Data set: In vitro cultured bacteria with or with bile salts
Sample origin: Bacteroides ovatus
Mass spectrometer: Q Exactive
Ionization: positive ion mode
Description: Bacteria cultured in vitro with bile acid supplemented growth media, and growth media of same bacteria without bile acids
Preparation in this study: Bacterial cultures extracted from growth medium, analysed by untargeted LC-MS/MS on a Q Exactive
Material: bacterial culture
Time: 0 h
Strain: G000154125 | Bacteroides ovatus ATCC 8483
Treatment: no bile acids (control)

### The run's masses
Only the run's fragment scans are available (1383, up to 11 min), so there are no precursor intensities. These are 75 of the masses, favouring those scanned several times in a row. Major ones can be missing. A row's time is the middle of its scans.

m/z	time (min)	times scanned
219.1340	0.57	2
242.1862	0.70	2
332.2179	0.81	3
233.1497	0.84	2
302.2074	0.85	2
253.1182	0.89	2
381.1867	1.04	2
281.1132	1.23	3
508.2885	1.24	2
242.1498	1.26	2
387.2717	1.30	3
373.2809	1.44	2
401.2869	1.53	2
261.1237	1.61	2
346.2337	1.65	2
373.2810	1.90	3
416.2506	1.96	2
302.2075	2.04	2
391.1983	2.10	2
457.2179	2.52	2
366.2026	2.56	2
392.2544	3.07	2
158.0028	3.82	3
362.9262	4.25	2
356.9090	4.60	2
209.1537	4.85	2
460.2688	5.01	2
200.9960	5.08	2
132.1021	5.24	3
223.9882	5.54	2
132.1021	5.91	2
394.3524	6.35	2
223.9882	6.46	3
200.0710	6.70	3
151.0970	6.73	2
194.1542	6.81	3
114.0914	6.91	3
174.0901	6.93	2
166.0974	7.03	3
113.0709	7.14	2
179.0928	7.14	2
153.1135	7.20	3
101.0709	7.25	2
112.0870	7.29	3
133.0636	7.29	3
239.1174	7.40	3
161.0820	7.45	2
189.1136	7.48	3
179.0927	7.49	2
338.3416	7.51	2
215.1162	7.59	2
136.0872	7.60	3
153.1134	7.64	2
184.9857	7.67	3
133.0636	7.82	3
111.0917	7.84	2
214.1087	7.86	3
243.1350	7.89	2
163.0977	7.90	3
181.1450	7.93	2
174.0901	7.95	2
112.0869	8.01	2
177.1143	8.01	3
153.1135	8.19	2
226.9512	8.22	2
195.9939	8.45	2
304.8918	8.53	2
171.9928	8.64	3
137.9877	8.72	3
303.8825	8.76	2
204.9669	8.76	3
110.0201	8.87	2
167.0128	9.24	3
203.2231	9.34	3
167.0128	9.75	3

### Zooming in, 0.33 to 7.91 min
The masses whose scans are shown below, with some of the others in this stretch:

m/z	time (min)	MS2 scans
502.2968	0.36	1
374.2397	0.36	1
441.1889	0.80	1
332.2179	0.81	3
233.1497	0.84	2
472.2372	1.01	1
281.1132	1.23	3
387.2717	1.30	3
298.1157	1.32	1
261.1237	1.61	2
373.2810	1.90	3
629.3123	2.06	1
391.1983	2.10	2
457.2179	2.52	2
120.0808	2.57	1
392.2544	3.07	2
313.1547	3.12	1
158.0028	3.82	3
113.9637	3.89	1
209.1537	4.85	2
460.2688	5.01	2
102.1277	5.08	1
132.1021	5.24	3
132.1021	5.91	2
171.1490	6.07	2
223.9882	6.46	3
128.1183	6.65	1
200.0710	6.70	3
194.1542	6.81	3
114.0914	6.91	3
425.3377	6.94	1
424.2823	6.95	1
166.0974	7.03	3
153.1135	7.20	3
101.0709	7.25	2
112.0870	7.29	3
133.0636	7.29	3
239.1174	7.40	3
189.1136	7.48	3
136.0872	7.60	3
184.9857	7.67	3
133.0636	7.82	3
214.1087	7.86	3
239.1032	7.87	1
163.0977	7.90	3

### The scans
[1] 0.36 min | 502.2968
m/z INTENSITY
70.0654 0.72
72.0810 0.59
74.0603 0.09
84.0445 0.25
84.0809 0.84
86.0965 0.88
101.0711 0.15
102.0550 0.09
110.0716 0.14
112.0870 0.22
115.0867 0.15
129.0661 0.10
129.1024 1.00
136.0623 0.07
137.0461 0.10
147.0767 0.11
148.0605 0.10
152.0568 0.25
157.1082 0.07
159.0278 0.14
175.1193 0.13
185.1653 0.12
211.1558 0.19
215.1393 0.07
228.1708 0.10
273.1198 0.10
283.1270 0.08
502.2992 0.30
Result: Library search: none. No formula scored well. Low-mass fragments fit 157.1082 C6H13N4O+, 148.0605 C5H10NO4+, 147.0767 C5H11N2O3+, 137.0461 C5H5N4O+, 136.0623 C5H6N5+, 129.1024 C6H13N2O+, 129.0661 C5H9N2O2+, 115.0867 C5H11N2O+, 112.0870 C5H10N3+, 110.0716 C5H8N3+, 102.0550 C4H8NO2+, 101.0711 C4H9N2O+, 86.0965 C5H12N+, 84.0809 C5H10N+, 84.0445 C4H6NO+, 74.0603 C3H8NO+, 72.0810 C4H10N+, 70.0654 C4H8N+. Possible markers: 86.0965 (leucine or isoleucine immonium), 84.0809 (lysine or pipecolate immonium), 84.0445 (glutamate or glutamine fragment).

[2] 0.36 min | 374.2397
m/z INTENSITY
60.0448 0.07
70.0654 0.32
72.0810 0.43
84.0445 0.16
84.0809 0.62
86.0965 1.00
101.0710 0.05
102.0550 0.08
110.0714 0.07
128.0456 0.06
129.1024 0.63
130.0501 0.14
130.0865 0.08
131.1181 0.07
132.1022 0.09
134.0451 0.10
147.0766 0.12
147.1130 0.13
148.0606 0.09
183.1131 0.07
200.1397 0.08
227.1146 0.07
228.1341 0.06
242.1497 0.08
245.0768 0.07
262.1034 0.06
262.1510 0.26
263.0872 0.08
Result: [M+H]+ of C16H31N5O5; a weak lead is asparagylleucyllysine, CC(C)CC(NC(=O)C(N)CC(N)=O)C(=O)NC(CCCCN)C(=O)O or something close to it. Likely class: Polypeptides.
Possible structures for C16H31N5O5 [M+H]+ (probability): asparagylleucyllysine, CC(C)CC(NC(=O)C(N)CC(N)=O)C(=O)NC(CCCCN)C(=O)O: 0.19 | asparagylisoleucyllysine, CCC(C)C(NC(=O)C(N)CC(N)=O)C(=O)NC(CCCCN)C(=O)O: 0.07 | not listed: 0.74
Fragment ions: 60.0448 C2H6NO+ | 70.0654 C4H8N+ | 72.0810 C4H10N+ | 84.0445 C4H6NO+ | 84.0809 C5H10N+ | 86.0965 C5H12N+ | 101.0710 C4H9N2O+ | 102.0550 C4H8NO2+ | 110.0714 C5H8N3+ | 128.0456 C4H6N3O2+ | 129.1024 C6H13N2O+ | 130.0501 C5H8NO3+ | 130.0865 C6H12NO2+ | 131.1181 C6H15N2O+ | 132.1022 C6H14NO2+ | 134.0451 C4H8NO4+ | 147.0766 C5H11N2O3+ | 147.1130 C6H15N2O2+ | 148.0606 C5H10NO4+ | 183.1131 C9H15N2O2+ | 200.1397 C9H18N3O2+ | 227.1146 C9H15N4O3+ | 228.1341 C10H18N3O3+ | 242.1497 C11H20N3O3+ | 262.1510 C9H20N5O4+

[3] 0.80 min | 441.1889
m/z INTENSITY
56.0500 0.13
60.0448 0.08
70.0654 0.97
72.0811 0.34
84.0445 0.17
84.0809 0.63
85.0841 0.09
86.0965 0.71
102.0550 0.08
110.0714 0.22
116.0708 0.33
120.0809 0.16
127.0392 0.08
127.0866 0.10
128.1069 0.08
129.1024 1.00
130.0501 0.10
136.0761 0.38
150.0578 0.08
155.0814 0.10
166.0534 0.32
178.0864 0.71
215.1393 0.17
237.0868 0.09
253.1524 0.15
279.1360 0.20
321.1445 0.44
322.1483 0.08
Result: Likely formula C20H28N2O9 ([M+H]+, ion C20H29N2O9+). Likely class: Carboxylic acids and derivatives.
Fragment ions: 56.0500 C3H6N+ | 60.0448 C2H6NO+ | 70.0654 C4H8N+ | 72.0811 C4H10N+ | 84.0445 C4H6NO+ | 84.0809 C5H10N+ | 86.0965 C5H12N+ | 102.0550 C4H8NO2+ | 116.0708 C5H10NO2+ | 120.0809 C8H10N+ | 127.0392 C6H7O3+ | 127.0866 C6H11N2O+ | 128.1069 C7H14NO+ | 129.1024 C6H13N2O+ | 130.0501 C5H8NO3+ | 136.0761 C8H10NO+ | 155.0814 C7H11N2O2+ | 166.0534 C11H6N2+• | 178.0864 C10H12NO2+ | 215.1393 C10H19N2O3+ | 237.0868 C11H13N2O4+ | 321.1445 C16H21N2O5+

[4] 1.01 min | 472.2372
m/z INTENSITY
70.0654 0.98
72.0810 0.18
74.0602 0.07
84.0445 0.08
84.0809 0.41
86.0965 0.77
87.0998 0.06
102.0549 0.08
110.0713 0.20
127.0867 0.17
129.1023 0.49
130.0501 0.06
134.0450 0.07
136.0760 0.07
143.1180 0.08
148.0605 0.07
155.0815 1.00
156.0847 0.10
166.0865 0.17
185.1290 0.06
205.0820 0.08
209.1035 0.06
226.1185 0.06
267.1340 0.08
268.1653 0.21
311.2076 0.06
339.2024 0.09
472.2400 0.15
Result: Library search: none. No formula scored well. Low-mass fragments fit 155.0815 C7H11N2O2+, 148.0605 C5H10NO4+, 143.1180 C7H15N2O+, 136.0760 C8H10NO+, 130.0501 C5H8NO3+, 129.1023 C6H13N2O+, 127.0867 C6H11N2O+, 110.0713 C5H8N3+, 102.0549 C4H8NO2+, 86.0965 C5H12N+, 84.0809 C5H10N+, 84.0445 C4H6NO+, 74.0602 C3H8NO+, 72.0810 C4H10N+, 70.0654 C4H8N+. Possible markers: 110.0713 (histidine immonium), 86.0965 (leucine or isoleucine immonium), 84.0809 (lysine or pipecolate immonium).

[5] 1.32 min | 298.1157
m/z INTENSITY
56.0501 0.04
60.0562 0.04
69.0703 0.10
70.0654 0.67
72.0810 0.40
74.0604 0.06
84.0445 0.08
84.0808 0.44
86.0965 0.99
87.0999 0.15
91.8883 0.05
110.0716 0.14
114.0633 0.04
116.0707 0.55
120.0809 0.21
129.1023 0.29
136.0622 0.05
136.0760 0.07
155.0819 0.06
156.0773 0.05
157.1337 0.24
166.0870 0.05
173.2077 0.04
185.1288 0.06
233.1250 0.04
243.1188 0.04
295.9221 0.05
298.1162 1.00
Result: Ion formula probably C14H17N3NaO3+. Likely class: Carboxylic acids and derivatives. This ion alone may not settle the call.
Fragment ions: 56.0501 C3H6N+ | 69.0703 C5H9+ | 70.0654 C4H8N+ | 72.0810 C4H10N+ | 74.0604 C3H8NO+ | 84.0445 C4H6NO+ | 84.0808 C5H10N+ | 86.0965 C5H12N+ | 110.0716 C5H8N3+ | 116.0707 C5H10NO2+ | 120.0809 C8H10N+ | 129.1023 C6H13N2O+ | 136.0760 C8H10NO+ | 155.0819 C7H11N2O2+ | 156.0773 C6H10N3O2+ | 166.0870 C9H12NO2+ | 298.1162 precursor

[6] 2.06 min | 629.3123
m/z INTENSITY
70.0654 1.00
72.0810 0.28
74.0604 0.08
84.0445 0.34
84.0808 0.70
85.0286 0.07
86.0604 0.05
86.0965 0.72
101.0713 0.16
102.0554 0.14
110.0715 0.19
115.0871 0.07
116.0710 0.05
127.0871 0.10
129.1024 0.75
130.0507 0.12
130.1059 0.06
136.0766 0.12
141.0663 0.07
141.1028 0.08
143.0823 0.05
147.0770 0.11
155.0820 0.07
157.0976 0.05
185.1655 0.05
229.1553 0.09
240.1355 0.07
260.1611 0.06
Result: Likely formula C27H44N6O11 ([M+H]+, ion C27H45N6O11+). This scan alone may not settle the call.
Fragment ions: 70.0654 C4H8N+ | 72.0810 C4H10N+ | 74.0604 C3H8NO+ | 84.0445 C4H6NO+ | 84.0808 C5H10N+ | 85.0286 C4H5O2+ | 86.0604 C4H8NO+ | 86.0965 C5H12N+ | 101.0713 C4H9N2O+ | 102.0554 C4H8NO2+ | 110.0715 C5H8N3+ | 115.0871 C5H11N2O+ | 116.0710 C5H10NO2+ | 127.0871 C6H11N2O+ | 129.1024 C6H13N2O+ | 130.0507 C5H8NO3+ | 136.0766 C8H10NO+ | 141.0663 C6H9N2O2+ | 141.1028 C7H13N2O+ | 143.0823 C6H11N2O2+ | 147.0770 C5H11N2O3+ | 155.0820 C7H11N2O2+ | 157.0976 C7H13N2O2+ | 185.1655 C10H21N2O+ | 229.1553 C11H21N2O3+ | 260.1611 C11H22N3O4+

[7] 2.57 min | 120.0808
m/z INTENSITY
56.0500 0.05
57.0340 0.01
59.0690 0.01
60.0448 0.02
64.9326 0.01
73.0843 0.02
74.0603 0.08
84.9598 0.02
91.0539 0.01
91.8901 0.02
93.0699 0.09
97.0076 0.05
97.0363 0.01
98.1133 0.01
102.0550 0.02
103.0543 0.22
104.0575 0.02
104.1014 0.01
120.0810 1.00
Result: Ion formula C8H10N+; adduct and structure open. This scan alone may not settle the call.
Fragment ions: 56.0500 C3H6N+ loss of C5H4 | 91.0539 C7H7+ loss of CH3N | 93.0699 C7H9+ loss of HCN | 103.0543 C8H7+ loss of NH3 | 120.0810 precursor

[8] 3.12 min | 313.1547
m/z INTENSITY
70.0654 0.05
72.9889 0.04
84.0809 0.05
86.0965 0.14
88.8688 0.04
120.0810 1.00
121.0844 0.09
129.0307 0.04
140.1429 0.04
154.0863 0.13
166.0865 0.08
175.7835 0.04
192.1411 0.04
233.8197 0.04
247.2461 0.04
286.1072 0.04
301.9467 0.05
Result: [M+H]+ of C18H20N2O3; probably Phe-Phe, NC(Cc1ccccc1)C(=O)NC(Cc1ccccc1)C(=O)O or a near isomer. Likely class: Carboxylic acids and derivatives.
Fragment ions: 70.0654 C4H8N+ | 84.0809 C5H10N+ | 86.0965 C5H12N+ | 120.0810 C8H10N+ | 154.0863 C8H12NO2+ | 166.0865 C9H12NO2+

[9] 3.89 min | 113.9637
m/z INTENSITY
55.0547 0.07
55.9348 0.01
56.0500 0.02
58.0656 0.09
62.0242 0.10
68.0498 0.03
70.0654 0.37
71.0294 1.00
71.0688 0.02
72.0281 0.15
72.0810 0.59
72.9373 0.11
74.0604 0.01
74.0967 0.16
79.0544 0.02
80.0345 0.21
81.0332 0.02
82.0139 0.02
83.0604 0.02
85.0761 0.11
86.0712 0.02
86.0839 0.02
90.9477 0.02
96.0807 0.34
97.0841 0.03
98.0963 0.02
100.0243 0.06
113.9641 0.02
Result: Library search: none. No formula scored well.

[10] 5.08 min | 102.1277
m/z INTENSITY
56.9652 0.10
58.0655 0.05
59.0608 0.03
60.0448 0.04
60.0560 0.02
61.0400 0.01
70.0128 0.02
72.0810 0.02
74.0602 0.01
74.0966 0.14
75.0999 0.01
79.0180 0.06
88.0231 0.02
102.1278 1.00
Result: Likely formula C6H15N ([M+H]+, ion C6H16N+).

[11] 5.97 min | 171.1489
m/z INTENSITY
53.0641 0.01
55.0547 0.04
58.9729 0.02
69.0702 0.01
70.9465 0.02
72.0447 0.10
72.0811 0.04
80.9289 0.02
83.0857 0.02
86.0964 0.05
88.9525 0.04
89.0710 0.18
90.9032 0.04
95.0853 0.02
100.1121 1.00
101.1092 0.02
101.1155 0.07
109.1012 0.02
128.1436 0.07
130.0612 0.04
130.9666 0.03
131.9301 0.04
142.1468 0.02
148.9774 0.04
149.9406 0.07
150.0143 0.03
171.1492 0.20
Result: Likely formula C9H18N2O ([M+H]+, ion C9H19N2O+).
Possible structures for C9H18N2O [M+H]+ (probability): 2-amino-N-cyclohexylpropanamide, CC(N)C(=O)NC1CCCCC1: 0.21 | not listed: 0.79
Fragment ions: 72.0447 C3H6NO+ loss of C6H13N | 86.0964 C5H12N+ loss of C4H7NO | 89.0710 C3H9N2O+ loss of C6H10 | 100.1121 C6H14N+ loss of C3H5NO | 128.1436 C8H18N+ loss of HNCO | 171.1492 precursor

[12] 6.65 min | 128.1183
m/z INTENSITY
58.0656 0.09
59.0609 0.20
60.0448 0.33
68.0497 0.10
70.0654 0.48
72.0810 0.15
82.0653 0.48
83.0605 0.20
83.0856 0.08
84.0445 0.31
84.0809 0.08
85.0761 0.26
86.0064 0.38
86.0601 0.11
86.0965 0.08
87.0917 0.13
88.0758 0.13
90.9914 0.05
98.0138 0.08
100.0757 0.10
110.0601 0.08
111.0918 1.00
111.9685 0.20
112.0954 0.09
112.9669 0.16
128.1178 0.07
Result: Likely formula C6H13N3 ([M+H]+, ion C6H14N3+).
Fragment ions: 58.0656 C3H8N+ loss of C3H6N2 | 59.0609 C2H7N2+ loss of C4H7N | 68.0497 C4H6N+ loss of C2H8N2 | 70.0654 C4H8N+ loss of C2H6N2 | 72.0810 C4H10N+ loss of C2H4N2 | 82.0653 C5H8N+ loss of CH6N2 | 83.0605 C4H7N2+ loss of C2H7N | 84.0809 C5H10N+ loss of CH4N2 | 85.0761 C4H9N2+ loss of C2H5N | 86.0965 C5H12N+ loss of CH2N2 | 87.0917 C4H11N2+ loss of C2H3N | 111.0918 C6H11N2+ loss of NH3 | 128.1178 precursor

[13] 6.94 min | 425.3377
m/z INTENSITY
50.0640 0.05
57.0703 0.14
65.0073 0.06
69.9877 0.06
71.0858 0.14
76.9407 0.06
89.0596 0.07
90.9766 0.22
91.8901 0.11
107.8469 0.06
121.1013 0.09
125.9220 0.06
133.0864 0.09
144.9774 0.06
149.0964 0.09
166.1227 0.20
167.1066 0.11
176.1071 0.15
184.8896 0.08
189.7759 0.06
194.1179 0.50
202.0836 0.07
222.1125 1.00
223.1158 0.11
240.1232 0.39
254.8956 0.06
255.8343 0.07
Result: Likely formula C24H41NO4 ([M+NH4]+, ion C24H45N2O4+).
Fragment ions: 57.0703 C4H9+ | 71.0858 C5H11+ | 121.1013 C9H13+ | 149.0964 C10H13O+ | 166.1227 C10H16NO+ | 167.1066 C10H15O2+ | 176.1071 C11H14NO+ | 194.1179 C11H16NO2+ | 222.1125 C12H16NO3+ | 240.1232 C12H18NO4+

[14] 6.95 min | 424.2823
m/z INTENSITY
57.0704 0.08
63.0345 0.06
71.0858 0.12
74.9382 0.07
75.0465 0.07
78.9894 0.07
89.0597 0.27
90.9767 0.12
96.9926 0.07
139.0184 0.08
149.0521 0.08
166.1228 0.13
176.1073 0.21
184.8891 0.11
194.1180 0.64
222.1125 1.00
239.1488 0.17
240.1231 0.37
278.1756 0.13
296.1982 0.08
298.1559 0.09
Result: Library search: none. Tentative formulas, best first: C20H43NO6P+ 0.55. If right, neutral C20H42NO6P, [M+H]+. If C20H43NO6P+: assigned ions: 296.1982 C13H31NO4P+, 222.1125 C12H16NO3+, 194.1180 C11H16NO2+, 176.1073 C11H14NO+, 166.1228 C10H16NO+, 96.9926 C4HO3+, 89.0597 C4H9O2+, 71.0858 C5H11+, 57.0704 C4H9+.

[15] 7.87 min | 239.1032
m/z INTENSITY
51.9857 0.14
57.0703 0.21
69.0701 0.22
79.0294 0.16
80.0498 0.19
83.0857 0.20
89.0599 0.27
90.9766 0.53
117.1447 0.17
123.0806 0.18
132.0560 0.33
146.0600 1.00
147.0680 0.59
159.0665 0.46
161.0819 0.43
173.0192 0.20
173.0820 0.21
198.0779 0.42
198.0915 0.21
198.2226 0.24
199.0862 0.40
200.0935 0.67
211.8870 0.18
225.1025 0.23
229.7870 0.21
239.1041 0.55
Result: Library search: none. No formula scored well. Low-mass fragments fit 159.0665 C8H7N4+, 132.0560 C7H6N3+, 123.0806 C8H11O+, 89.0599 C4H9O2+, 83.0857 C6H11+, 80.0498 C5H6N+, 79.0294 C4H3N2+, 69.0701 C5H9+, 57.0703 C4H9+. Possible markers: 89.0599 (polyethylene glycol unit).

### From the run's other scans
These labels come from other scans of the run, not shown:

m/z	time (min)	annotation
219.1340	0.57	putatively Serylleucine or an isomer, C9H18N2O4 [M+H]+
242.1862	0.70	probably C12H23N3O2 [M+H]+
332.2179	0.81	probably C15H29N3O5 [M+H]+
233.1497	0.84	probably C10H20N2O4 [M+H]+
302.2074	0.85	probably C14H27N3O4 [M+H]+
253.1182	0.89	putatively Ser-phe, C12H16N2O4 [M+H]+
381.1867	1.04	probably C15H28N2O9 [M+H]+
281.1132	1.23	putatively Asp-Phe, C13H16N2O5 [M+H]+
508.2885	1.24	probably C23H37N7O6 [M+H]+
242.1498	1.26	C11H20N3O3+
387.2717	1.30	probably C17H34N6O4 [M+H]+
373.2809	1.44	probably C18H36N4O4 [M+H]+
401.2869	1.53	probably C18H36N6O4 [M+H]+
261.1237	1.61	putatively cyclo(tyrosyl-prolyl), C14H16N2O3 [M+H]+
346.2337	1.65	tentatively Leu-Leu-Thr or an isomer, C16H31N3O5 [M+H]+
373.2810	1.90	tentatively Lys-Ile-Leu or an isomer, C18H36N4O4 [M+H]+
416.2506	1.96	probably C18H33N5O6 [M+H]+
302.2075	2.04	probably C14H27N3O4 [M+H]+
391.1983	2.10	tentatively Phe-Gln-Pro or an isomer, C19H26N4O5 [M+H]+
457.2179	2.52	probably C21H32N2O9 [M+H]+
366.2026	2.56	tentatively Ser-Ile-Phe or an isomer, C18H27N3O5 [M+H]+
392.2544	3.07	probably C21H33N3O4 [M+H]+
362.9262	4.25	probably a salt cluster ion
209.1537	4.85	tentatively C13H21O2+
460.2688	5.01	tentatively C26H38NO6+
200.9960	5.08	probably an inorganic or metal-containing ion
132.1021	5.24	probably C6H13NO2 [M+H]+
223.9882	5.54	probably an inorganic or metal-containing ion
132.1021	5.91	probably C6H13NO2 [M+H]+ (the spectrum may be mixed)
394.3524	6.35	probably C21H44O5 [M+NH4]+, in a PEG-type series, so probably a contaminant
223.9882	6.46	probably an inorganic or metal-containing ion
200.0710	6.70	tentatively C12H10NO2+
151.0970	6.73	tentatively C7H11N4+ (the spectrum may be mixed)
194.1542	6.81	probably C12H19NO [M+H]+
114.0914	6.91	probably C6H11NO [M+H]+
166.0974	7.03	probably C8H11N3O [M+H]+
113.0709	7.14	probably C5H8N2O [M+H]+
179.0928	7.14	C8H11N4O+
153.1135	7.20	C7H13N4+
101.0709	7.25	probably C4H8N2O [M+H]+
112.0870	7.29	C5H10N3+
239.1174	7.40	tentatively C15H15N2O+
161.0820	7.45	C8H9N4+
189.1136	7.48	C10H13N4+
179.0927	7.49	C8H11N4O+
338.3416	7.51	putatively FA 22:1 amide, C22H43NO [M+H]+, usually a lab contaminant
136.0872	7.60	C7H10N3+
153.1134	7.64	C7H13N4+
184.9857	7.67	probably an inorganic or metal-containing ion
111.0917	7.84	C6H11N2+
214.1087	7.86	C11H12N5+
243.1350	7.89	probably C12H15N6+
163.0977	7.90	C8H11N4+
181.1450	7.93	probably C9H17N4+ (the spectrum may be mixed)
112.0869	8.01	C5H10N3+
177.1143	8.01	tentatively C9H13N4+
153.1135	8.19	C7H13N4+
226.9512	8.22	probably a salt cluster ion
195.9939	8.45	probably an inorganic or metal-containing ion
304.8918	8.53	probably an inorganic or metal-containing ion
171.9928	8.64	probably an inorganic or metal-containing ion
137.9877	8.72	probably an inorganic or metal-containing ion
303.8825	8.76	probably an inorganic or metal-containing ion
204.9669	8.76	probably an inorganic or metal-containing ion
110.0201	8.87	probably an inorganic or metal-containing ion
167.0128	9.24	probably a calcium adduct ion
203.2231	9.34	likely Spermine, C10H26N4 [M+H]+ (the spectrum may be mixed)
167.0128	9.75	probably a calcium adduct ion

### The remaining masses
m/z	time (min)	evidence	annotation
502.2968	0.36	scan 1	unknown
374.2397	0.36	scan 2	tentatively asparagylleucyllysine or an isomer, C16H31N5O5 [M+H]+
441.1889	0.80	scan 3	probably C20H28N2O9 [M+H]+
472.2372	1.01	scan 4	unknown
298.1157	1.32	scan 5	tentatively C14H17N3NaO3+
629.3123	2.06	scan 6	probably C27H44N6O11 [M+H]+
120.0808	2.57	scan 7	probably C8H10N+
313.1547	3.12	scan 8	likely Phe-Phe or an isomer, C18H20N2O3 [M+H]+
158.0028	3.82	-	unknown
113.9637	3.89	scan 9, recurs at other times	unknown (perhaps background, or a peak's tail)
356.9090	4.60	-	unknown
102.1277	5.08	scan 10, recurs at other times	probably C6H15N [M+H]+ (perhaps background, or a peak's tail)
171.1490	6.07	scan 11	probably C9H18N2O [M+H]+
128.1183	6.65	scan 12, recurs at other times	probably C6H13N3 [M+H]+ (perhaps background, or a peak's tail)
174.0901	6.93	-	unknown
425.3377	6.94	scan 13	probably C24H41NO4 [M+NH4]+
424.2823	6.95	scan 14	unknown
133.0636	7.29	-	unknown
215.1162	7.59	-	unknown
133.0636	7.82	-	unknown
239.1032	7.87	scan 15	unknown
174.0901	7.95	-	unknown